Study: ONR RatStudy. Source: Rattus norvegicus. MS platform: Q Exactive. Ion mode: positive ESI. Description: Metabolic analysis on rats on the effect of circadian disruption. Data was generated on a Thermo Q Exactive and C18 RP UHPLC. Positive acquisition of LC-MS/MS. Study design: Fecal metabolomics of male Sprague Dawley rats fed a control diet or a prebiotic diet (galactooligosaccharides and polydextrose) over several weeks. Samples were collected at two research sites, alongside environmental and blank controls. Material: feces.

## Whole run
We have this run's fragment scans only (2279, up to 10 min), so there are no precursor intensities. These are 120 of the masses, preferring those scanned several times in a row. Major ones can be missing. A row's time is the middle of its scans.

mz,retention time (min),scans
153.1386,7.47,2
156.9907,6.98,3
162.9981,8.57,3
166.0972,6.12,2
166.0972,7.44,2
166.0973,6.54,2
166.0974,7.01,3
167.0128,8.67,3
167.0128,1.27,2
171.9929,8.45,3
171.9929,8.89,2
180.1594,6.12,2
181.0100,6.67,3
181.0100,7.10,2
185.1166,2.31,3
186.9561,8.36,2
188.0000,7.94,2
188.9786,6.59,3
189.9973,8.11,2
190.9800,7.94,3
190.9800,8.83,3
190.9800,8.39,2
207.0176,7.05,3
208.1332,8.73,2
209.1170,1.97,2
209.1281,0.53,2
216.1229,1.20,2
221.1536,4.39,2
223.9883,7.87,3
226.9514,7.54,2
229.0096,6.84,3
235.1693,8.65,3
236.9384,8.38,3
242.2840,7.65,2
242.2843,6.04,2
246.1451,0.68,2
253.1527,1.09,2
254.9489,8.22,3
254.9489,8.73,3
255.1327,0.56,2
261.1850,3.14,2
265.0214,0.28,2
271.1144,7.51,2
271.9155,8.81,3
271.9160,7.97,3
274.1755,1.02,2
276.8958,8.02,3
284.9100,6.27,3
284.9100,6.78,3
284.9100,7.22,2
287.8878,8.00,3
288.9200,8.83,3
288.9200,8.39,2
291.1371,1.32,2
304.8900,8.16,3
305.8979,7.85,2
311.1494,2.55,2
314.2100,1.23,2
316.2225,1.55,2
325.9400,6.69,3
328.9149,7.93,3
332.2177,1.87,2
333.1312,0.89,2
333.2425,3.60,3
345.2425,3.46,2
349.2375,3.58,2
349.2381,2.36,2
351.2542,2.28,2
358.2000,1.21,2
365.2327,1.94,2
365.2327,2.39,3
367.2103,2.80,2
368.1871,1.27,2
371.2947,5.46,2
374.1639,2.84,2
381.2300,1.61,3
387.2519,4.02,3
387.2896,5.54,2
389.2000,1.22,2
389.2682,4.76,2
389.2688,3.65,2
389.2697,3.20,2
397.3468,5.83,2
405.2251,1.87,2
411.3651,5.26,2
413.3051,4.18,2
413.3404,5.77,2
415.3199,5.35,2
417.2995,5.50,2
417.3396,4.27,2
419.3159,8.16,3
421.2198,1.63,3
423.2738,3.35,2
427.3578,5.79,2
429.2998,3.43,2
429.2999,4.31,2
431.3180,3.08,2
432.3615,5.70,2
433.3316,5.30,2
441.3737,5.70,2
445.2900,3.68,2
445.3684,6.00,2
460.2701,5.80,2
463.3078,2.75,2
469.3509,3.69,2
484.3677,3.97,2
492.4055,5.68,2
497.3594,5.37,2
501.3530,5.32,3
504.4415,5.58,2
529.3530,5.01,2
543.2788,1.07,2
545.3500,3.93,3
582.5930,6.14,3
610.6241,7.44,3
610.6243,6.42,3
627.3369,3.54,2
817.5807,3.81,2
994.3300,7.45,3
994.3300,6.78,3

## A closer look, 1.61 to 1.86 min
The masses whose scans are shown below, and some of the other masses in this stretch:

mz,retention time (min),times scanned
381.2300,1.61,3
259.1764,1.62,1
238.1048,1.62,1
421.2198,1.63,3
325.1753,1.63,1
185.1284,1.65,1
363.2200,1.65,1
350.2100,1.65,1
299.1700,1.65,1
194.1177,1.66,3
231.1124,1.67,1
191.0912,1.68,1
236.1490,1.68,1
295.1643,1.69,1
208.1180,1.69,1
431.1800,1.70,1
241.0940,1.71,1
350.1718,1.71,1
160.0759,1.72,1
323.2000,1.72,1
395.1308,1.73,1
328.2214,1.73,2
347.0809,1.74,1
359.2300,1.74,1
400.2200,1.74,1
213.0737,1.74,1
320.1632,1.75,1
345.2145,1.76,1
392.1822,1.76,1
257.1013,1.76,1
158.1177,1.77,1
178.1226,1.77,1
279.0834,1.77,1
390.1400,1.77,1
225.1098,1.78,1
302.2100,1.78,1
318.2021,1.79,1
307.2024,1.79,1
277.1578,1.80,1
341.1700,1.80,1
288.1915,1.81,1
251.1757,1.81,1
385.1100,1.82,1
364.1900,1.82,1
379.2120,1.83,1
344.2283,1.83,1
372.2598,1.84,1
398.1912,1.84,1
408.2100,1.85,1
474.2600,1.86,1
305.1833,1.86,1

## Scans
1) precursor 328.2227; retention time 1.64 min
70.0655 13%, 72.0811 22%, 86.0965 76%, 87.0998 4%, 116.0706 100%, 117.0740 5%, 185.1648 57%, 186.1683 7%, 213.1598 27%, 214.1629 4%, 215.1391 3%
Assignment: C16H30N3O4+; most likely C16H29N3O4 as [M+H]+. No structure assigned. Likely class: Carboxylic acids and derivatives.
Assigned peaks:
213.1598 = C11H21N2O2+
185.1648 = C10H21N2O+
116.0706 = C5H10NO2+
86.0965 = C5H12N+
72.0811 = C4H10N+
70.0655 = C4H8N+
Possible structures for C16H29N3O4 [M+H]+ (probability):
Ile-Val-Pro, CCC(C)C(N)C(=O)NC(C(=O)N1CCCC1C(=O)O)C(C)C, p=0.10
Val-Ile-Pro, CCC(C)C(NC(=O)C(N)C(C)C)C(=O)N1CCCC1C(=O)O, p=0.08
Leu-Val-Pro, CC(C)CC(N)C(=O)NC(C(=O)N1CCCC1C(=O)O)C(C)C, p=0.06
Val-Leu-Pro, CC(C)CC(NC(=O)C(N)C(C)C)C(=O)N1CCCC1C(=O)O, p=0.04
not listed, p=0.72

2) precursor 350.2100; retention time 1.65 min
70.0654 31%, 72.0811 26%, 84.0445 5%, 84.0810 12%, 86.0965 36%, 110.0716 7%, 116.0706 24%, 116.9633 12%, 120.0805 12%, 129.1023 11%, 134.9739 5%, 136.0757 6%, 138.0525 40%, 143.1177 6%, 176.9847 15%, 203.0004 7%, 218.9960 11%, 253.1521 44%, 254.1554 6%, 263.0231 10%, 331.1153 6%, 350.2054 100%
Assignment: Low-mass fragments fit 120.0805 C8H10N+, 116.0706 C5H10NO2+, 86.0965 C5H12N+, 84.0810 C5H10N+, 84.0445 C4H6NO+, 72.0811 C4H10N+, 70.0654 C4H8N+. Often a marker: 120.0805 (phenylalanine immonium), 86.0965 (leucine or isoleucine immonium), 84.0810 (lysine or pipecolate immonium); isomers are possible.

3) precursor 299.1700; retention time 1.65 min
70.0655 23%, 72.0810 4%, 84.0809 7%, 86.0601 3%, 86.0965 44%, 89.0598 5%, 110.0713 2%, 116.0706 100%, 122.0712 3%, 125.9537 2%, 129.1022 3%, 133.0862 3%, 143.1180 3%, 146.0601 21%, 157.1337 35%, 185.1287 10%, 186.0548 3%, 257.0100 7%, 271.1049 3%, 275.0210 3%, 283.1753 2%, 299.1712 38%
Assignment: Best ion formula, uncertain: C13H23N4O4+. This spectrum alone may not be enough to confirm it.
Assigned peaks:
299.1712 = precursor
185.1287 = C9H17N2O2+
157.1337 = C8H17N2O+
146.0601 = C9H8NO+
116.0706 = C5H10NO2+
89.0598 = C4H9O2+
86.0965 = C5H12N+
84.0809 = C5H10N+
72.0810 = C4H10N+
70.0655 = C4H8N+

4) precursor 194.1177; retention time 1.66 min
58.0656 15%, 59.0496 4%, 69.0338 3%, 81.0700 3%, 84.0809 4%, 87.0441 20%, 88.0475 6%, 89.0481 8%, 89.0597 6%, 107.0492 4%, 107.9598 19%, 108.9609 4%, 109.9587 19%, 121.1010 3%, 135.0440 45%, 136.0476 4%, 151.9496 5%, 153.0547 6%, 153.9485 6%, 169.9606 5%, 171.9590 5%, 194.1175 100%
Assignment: C11H16NO2+; most likely C11H15NO2 as [M+H]+. No structure assigned.
Assigned peaks:
194.1175 = precursor
135.0440 = C8H7O2+
107.0492 = C7H7O+
87.0441 = C4H7O2+
84.0809 = C5H10N+
81.0700 = C6H9+
69.0338 = C4H5O+
59.0496 = C3H7O+
58.0656 = C3H8N+

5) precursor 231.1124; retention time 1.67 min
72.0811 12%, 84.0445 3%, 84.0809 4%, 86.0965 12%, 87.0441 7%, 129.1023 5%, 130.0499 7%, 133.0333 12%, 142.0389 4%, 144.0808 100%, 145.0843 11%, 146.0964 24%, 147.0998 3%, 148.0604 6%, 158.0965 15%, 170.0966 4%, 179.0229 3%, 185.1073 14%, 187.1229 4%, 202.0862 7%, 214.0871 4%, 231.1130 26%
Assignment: [M+H]+ of C13H14N2O2; a weak lead is Tetrahydroharman-3-carboxylic acid, CC1NC(C(=O)O)Cc2c1[nH]c1ccccc21 or something close to it.
Assigned peaks:
231.1130 = precursor
214.0871 = C13H12NO2+
202.0862 = C12H12NO2+
187.1229 = C12H15N2+
185.1073 = C12H13N2+
170.0966 = C12H12N+
158.0965 = C11H12N+
146.0964 = C10H12N+
144.0808 = C10H10N+
87.0441 = C4H7O2+
72.0811 = C4H10N+
Possible structures for C13H14N2O2 [M+H]+ (probability):
Tetrahydroharman-3-carboxylic acid, CC1NC(C(=O)O)Cc2c1[nH]c1ccccc21, p=0.45
CC1c2c([nH]c3ccccc23)CNC1C(=O)O, p=0.04
not listed, p=0.51

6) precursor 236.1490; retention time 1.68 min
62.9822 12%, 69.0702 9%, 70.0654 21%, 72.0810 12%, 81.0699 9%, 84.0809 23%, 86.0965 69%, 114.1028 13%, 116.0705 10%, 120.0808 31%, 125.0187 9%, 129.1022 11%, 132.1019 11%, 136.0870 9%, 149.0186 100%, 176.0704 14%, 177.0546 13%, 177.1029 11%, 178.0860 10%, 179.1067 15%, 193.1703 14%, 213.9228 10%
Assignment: Best ion formula, uncertain: C10H22NO5+. Another ion of the same compound would help confirm this.
Assigned peaks:
132.1019 = C6H14NO2+
120.0808 = C8H10N+
116.0705 = C5H10NO2+
86.0965 = C5H12N+
84.0809 = C5H10N+
81.0699 = C6H9+
72.0810 = C4H10N+
70.0654 = C4H8N+
69.0702 = C5H9+

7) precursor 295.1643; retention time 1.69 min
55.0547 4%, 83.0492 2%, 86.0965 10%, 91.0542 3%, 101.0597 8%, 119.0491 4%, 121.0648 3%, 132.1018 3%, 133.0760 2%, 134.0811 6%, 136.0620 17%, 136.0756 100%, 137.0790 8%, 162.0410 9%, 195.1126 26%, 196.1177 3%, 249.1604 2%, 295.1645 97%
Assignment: C15H23N2O4+; most likely C15H22N2O4 as [M+H]+. No structure assigned. Likely class: Carboxylic acids and derivatives.
Assigned peaks:
295.1645 = precursor
195.1126 = C10H15N2O2+
136.0756 = C8H10NO+
136.0620 = C7H8N2O+•
134.0811 = C5H12NO3+
119.0491 = C8H7O+
101.0597 = C5H9O2+
86.0965 = C5H12N+
55.0547 = C4H7+
Possible structures for C15H22N2O4 [M+H]+ (probability):
H-Tyr-Ile-OH, CCC(C)C(NC(=O)C(N)Cc1ccc(O)cc1)C(=O)O, p=0.15
H-Tyr-Leu-OH, CC(C)CC(NC(=O)C(N)Cc1ccc(O)cc1)C(=O)O, p=0.09
not listed, p=0.76

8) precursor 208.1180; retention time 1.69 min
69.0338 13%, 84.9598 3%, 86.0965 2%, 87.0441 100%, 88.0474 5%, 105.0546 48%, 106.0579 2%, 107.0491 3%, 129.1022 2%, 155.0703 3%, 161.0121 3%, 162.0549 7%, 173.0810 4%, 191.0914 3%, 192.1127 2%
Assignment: C8H18NO5+; most likely C8H14O5 as [M+NH4]+. No structure assigned.
Assigned peaks:
173.0810 = C8H13O4+
105.0546 = C4H9O3+
87.0441 = C4H7O2+
69.0338 = C4H5O+
Possible structures for C8H14O5 [M+NH4]+ (probability):
CC(O)CC(=O)OC(C)CC(=O)O, p=0.18
4-hydroxybutanoyl 3-hydroxybutanoate, CC(O)CC(=O)OC(=O)CCCO, p=0.03
not listed, p=0.79

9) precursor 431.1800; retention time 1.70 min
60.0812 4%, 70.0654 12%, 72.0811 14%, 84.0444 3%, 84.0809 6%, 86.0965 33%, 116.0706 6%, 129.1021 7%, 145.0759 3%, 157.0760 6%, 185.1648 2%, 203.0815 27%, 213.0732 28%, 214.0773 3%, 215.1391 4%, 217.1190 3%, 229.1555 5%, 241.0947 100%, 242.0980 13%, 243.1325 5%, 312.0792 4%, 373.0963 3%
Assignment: Ranked ion formulas (unconfirmed): C22H27N2O7+ 0.14. Low-mass fragments fit 116.0706 C5H10NO2+, 86.0965 C5H12N+, 84.0809 C5H10N+, 72.0811 C4H10N+, 70.0654 C4H8N+. Often a marker: 86.0965 (leucine or isoleucine immonium); isomers are possible.

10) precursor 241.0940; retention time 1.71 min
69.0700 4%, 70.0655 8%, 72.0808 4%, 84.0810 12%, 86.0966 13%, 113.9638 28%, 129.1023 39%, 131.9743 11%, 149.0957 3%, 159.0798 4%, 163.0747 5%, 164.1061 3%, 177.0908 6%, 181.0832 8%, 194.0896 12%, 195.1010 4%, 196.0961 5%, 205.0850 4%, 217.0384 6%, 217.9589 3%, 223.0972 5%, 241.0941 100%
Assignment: Best ion formula, uncertain: C12H14N2NaO2+. Another ion of the same compound would help confirm this.

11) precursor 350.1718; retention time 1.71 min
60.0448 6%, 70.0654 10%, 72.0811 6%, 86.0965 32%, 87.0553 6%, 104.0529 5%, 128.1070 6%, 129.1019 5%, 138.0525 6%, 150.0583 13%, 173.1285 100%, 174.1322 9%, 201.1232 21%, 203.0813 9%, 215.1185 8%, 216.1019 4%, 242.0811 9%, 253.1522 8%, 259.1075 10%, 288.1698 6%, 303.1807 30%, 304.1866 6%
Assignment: Precursor loses C3H9NO2 to 259.1075. Low-mass fragments fit 87.0553 C3H7N2O+, 86.0965 C5H12N+, 72.0811 C4H10N+, 70.0654 C4H8N+, 60.0448 C2H6NO+. Often a marker: 86.0965 (leucine or isoleucine immonium); isomers are possible.

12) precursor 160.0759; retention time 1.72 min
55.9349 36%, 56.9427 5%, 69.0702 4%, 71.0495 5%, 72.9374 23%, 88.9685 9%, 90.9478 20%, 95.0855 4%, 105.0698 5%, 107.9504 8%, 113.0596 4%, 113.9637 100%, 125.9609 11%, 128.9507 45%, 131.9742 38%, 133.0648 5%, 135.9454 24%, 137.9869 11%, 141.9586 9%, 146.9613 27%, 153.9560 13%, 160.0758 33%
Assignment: Best ion formula, uncertain: C10H10NO+. Much of the strong signal is not assigned to this ion.

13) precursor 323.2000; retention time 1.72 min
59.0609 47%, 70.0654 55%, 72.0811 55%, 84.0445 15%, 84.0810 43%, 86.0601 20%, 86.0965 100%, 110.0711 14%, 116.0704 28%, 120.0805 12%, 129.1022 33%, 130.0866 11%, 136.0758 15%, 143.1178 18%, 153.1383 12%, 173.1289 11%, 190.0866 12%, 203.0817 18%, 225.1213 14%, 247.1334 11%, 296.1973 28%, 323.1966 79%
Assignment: Low-mass fragments fit 153.1383 C9H17N2+, 120.0805 C8H10N+, 116.0704 C5H10NO2+, 86.0965 C5H12N+, 86.0601 C4H8NO+, 84.0810 C5H10N+, 84.0445 C4H6NO+, 72.0811 C4H10N+, 70.0654 C4H8N+, 59.0609 C2H7N2+. Often a marker: 86.0965 (leucine or isoleucine immonium), 84.0810 (lysine or pipecolate immonium), 70.0654 (proline immonium); isomers are possible.

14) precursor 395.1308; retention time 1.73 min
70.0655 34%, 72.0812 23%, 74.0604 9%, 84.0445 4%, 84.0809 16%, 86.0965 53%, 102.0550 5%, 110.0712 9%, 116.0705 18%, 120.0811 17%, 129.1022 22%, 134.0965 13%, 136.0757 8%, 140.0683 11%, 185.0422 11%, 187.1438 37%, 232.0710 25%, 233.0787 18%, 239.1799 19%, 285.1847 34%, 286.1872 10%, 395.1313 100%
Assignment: Precursor loses C6H10O5 to 233.0787. Low-mass fragments fit 134.0965 C9H12N+, 120.0811 C8H10N+, 116.0705 C5H10NO2+, 102.0550 C4H8NO2+, 86.0965 C5H12N+, 84.0809 C5H10N+, 84.0445 C4H6NO+, 74.0604 C3H8NO+, 72.0812 C4H10N+, 70.0655 C4H8N+. Often a marker: 120.0811 (phenylalanine immonium), 86.0965 (leucine or isoleucine immonium), 84.0809 (lysine or pipecolate immonium); isomers are possible.

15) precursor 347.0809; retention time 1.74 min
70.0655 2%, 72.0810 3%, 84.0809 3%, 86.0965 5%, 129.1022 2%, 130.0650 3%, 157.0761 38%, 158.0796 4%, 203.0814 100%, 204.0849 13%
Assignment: Ranked ion formulas (unconfirmed): C15H15N4O4S+ 0.60. Top candidate: [M+H]+ of C15H14N4O4S. Assuming C15H15N4O4S+: assigned product ions: 203.0814 C11H11N2O2+, 157.0761 C10H9N2+.

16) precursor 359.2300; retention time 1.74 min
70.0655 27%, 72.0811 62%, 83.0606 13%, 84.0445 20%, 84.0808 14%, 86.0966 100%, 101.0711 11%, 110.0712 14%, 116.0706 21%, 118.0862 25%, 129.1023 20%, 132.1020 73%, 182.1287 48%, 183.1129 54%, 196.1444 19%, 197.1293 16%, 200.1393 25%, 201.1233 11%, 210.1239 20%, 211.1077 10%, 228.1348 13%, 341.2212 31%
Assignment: [M+H]+ of C16H30N4O5; a weak lead is Gln-Val-Leu, CC(C)CC(NC(=O)C(NC(=O)C(N)CCC(N)=O)C(C)C)C(=O)O or something close to it.
Assigned peaks:
228.1348 = C10H18N3O3+
211.1077 = C10H15N2O3+
210.1239 = C10H16N3O2+
201.1233 = C9H17N2O3+
200.1393 = C9H18N3O2+
197.1293 = C10H17N2O2+
196.1444 = C10H18N3O+
183.1129 = C9H15N2O2+
182.1287 = C9H16N3O+
132.1020 = C6H14NO2+
129.1023 = C6H13N2O+
118.0862 = C5H12NO2+
116.0706 = C5H10NO2+
110.0712 = C5H8N3+
101.0711 = C4H9N2O+
86.0966 = C5H12N+
84.0808 = C5H10N+
84.0445 = C4H6NO+
83.0606 = C4H7N2+
72.0811 = C4H10N+
70.0655 = C4H8N+
Possible structures for C16H30N4O5 [M+H]+ (probability):
Gln-Val-Leu, CC(C)CC(NC(=O)C(NC(=O)C(N)CCC(N)=O)C(C)C)C(=O)O, p=0.33
Gln-Val-Ile, CCC(C)C(NC(=O)C(NC(=O)C(N)CCC(N)=O)C(C)C)C(=O)O, p=0.12
not listed, p=0.55

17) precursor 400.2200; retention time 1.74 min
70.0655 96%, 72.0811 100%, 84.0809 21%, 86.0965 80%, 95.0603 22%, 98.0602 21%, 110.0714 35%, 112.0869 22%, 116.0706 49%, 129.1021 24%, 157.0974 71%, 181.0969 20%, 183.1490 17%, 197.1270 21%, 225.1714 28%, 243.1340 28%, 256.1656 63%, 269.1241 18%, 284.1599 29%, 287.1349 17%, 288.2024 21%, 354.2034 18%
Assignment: Low-mass fragments fit 116.0706 C5H10NO2+, 95.0603 C5H7N2+, 86.0965 C5H12N+, 84.0809 C5H10N+, 72.0811 C4H10N+, 70.0655 C4H8N+. Often a marker: 86.0965 (leucine or isoleucine immonium), 84.0809 (lysine or pipecolate immonium), 70.0655 (proline immonium); isomers are possible.

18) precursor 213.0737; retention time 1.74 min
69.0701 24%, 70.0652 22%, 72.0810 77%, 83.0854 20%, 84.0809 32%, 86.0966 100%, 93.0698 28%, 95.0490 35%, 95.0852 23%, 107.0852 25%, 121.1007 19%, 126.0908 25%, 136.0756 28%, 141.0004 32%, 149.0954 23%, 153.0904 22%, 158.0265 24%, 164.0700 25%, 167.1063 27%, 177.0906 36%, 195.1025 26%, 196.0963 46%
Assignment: Comes out with scan 8, and together they fit one molecule, C8H14O5, as [M+NH4]+ there and [M+Na]+ here. Going by this scan only: Low-mass fragments fit 107.0852 C8H11+, 95.0852 C7H11+, 93.0698 C7H9+, 83.0854 C6H11+, 70.0652 C4H8N+, 69.0701 C5H9+. Often a marker: 70.0652 (proline immonium); isomers are possible.

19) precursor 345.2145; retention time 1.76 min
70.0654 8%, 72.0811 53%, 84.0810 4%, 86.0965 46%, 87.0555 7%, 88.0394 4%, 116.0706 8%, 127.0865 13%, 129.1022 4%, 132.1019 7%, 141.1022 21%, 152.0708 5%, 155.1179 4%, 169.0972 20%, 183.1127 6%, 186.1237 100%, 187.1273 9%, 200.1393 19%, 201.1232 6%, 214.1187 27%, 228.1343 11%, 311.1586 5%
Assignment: C15H29N4O5+; most likely C15H28N4O5 as [M+H]+. No structure assigned. A better scan would help confirm this.
Assigned peaks:
228.1343 = C10H18N3O3+
214.1187 = C9H16N3O3+
201.1232 = C9H17N2O3+
200.1393 = C9H18N3O2+
186.1237 = C8H16N3O2+
183.1127 = C9H15N2O2+
169.0972 = C8H13N2O2+
152.0708 = C8H10NO2+
141.1022 = C7H13N2O+
132.1019 = C6H14NO2+
129.1022 = C6H13N2O+
127.0865 = C6H11N2O+
116.0706 = C5H10NO2+
88.0394 = C3H6NO2+
87.0555 = C3H7N2O+
86.0965 = C5H12N+
84.0810 = C5H10N+
72.0811 = C4H10N+
70.0654 = C4H8N+
Possible structures for C15H28N4O5 [M+H]+ (probability):
Val-Asn-Ile, CCC(C)C(NC(=O)C(CC(N)=O)NC(=O)C(N)C(C)C)C(=O)O, p=0.14
Val-Asn-Leu, CC(C)CC(NC(=O)C(CC(N)=O)NC(=O)C(N)C(C)C)C(=O)O, p=0.12
not listed, p=0.74

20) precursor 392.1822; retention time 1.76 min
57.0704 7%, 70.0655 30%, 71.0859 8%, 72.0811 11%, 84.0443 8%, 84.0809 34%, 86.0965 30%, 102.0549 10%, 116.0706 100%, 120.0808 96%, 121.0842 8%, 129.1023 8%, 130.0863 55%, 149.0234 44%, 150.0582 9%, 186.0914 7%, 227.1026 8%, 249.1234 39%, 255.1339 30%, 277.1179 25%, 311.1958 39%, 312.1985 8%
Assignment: [M+H]+ of C19H25N3O6; a weak lead is Phe-Glu-Pro, NC(Cc1ccccc1)C(=O)NC(CCC(=O)O)C(=O)N1CCCC1C(=O)O or something close to it. Likely class: Carboxylic acids and derivatives. A better scan would help confirm this.
Assigned peaks:
277.1179 = C14H17N2O4+
255.1339 = C12H19N2O4+
249.1234 = C13H17N2O3+
227.1026 = C10H15N2O4+
186.0914 = C12H12NO+
149.0234 = C8H5O3+
130.0863 = C6H12NO2+
129.1023 = C6H13N2O+
120.0808 = C8H10N+
116.0706 = C5H10NO2+
102.0549 = C4H8NO2+
86.0965 = C5H12N+
84.0809 = C5H10N+
84.0443 = C4H6NO+
72.0811 = C4H10N+
71.0859 = C5H11+
70.0655 = C4H8N+
57.0704 = C4H9+

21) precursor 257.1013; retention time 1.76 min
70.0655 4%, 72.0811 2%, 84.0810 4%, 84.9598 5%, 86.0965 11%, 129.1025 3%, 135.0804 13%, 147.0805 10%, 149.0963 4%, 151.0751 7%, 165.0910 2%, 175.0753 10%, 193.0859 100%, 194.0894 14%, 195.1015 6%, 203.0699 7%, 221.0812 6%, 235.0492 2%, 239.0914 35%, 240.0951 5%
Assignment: Precursor loses H2O to 239.0914, CH2O2 + H2O to 193.0859. Low-mass fragments fit 86.0965 C5H12N+.

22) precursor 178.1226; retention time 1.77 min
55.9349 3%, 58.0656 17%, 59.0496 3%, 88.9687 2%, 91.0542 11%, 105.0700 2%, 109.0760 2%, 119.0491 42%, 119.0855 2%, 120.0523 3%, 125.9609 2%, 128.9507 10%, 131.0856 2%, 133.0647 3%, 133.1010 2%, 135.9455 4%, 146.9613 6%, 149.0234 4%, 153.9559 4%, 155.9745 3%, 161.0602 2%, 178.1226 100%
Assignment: [M]+ of C11H16NO; best candidate, uncertain: trimethyl(phenacyl)azanium, C[N+](C)(C)CC(=O)c1ccccc1.
Assigned peaks:
178.1226 = precursor
133.1010 = C10H13+
133.0647 = C9H9O+
131.0856 = C10H11+
119.0855 = C9H11+
119.0491 = C8H7O+
105.0700 = C8H9+
91.0542 = C7H7+
59.0496 = C3H7O+
58.0656 = C3H8N+
Possible structures for C11H16NO [M]+ (probability):
trimethyl(phenacyl)azanium, C[N+](C)(C)CC(=O)c1ccccc1, p=0.61
not listed, p=0.39

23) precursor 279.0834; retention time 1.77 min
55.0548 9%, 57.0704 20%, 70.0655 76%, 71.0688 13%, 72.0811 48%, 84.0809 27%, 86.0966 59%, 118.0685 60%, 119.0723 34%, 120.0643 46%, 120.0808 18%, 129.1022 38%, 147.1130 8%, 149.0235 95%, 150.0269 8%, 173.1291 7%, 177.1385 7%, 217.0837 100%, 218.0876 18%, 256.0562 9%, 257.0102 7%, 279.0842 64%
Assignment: Ranked ion formulas (unconfirmed): C10H19N2O3S2+ 0.26. Low-mass fragments fit 120.0808 C8H10N+, 120.0643 C4H10NO3+, 86.0966 C5H12N+, 84.0809 C5H10N+, 72.0811 C4H10N+, 70.0655 C4H8N+, 57.0704 C4H9+, 55.0548 C4H7+. Often a marker: 120.0808 (phenylalanine immonium), 86.0966 (leucine or isoleucine immonium), 84.0809 (lysine or pipecolate immonium); isomers are possible.

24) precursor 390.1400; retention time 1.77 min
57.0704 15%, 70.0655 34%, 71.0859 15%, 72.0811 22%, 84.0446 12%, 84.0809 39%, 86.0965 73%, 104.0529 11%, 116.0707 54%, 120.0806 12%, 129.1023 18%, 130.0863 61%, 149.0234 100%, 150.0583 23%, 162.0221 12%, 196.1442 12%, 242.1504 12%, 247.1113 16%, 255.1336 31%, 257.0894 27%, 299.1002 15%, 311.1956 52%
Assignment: Ranked ion formulas (unconfirmed): C13H26N3NaO7P+ 0.08. Low-mass fragments fit 120.0806 C8H10N+, 116.0707 C5H10NO2+, 86.0965 C5H12N+, 84.0809 C5H10N+, 84.0446 C4H6NO+, 72.0811 C4H10N+, 71.0859 C5H11+, 70.0655 C4H8N+, 57.0704 C4H9+. Often a marker: 86.0965 (leucine or isoleucine immonium), 84.0809 (lysine or pipecolate immonium), 70.0655 (proline immonium); isomers are possible.

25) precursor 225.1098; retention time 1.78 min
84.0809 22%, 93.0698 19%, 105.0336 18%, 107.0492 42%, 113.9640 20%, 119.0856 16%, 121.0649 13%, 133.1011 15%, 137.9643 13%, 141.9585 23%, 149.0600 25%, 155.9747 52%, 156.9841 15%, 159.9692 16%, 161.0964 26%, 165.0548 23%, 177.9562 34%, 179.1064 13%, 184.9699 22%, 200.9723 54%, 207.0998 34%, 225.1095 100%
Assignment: Precursor loses H2O to 207.0998. Low-mass fragments fit 84.0809 C5H10N+. Often a marker: 84.0809 (lysine or pipecolate immonium); isomers are possible.

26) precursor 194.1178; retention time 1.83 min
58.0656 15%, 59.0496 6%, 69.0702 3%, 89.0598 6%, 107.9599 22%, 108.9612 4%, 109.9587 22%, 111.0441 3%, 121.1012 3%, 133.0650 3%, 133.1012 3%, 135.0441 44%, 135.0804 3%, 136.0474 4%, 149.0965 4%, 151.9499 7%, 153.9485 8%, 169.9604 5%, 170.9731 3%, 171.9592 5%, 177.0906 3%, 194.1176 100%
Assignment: C11H16NO2+; most likely C11H15NO2 as [M+H]+. No structure assigned.

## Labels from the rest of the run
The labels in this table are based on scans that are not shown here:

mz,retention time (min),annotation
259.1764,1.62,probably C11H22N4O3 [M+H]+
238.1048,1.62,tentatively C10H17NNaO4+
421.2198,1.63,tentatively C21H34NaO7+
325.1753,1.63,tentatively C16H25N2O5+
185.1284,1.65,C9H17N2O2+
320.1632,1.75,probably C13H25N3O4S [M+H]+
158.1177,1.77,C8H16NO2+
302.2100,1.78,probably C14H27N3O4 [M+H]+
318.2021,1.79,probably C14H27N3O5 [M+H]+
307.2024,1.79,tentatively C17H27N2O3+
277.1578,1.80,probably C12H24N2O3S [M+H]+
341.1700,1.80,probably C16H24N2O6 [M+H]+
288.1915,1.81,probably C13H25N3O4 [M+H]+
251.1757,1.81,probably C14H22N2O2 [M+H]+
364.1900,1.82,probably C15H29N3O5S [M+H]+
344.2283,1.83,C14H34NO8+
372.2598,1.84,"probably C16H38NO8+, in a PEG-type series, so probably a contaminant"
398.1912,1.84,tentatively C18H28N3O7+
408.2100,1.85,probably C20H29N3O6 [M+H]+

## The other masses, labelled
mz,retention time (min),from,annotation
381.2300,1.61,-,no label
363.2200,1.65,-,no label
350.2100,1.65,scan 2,no label
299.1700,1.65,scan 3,tentatively C13H23N4O4+
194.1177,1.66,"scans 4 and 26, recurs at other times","probably C11H15NO2 [M+H]+ (perhaps background, or a peak's tail)"
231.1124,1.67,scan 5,"tentatively Tetrahydroharman-3-carboxylic acid or an isomer, C13H14N2O2 [M+H]+"
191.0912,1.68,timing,probably [M+H]+ of the molecule that gives 208.1180 (C8H14O5)
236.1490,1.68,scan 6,tentatively C10H22NO5+
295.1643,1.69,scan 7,probably C15H22N2O4 [M+H]+
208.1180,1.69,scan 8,probably C8H14O5 [M+NH4]+
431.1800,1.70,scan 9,no label
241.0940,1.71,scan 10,tentatively C12H14N2NaO2+
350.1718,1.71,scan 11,no label
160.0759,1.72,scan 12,tentatively C10H10NO+ (the spectrum may be mixed)
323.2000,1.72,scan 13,no label
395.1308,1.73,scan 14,no label
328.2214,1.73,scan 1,probably C16H29N3O4 [M+H]+
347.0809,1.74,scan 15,no label
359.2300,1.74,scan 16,"tentatively Gln-Val-Leu or an isomer, C16H30N4O5 [M+H]+"
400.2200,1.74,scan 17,no label
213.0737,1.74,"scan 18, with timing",probably [M+Na]+ of the molecule that gives 208.1180 (C8H14O5)
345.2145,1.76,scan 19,probably C15H28N4O5 [M+H]+
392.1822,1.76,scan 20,"tentatively Phe-Glu-Pro or an isomer, C19H25N3O6 [M+H]+"
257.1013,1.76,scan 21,no label
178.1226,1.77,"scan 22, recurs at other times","tentatively trimethyl(phenacyl)azanium, C11H16NO [M]+ (perhaps background, or a peak's tail)"
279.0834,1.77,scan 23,no label
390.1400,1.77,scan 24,no label
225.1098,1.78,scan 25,no label
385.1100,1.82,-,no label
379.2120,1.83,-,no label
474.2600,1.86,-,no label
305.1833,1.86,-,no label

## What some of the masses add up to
- At 1.69 min, 3 masses probably come from one molecule, C8H14O5: 208.1180 [M+NH4]+, 191.0912 [M+H]+ and 213.0737 [M+Na]+.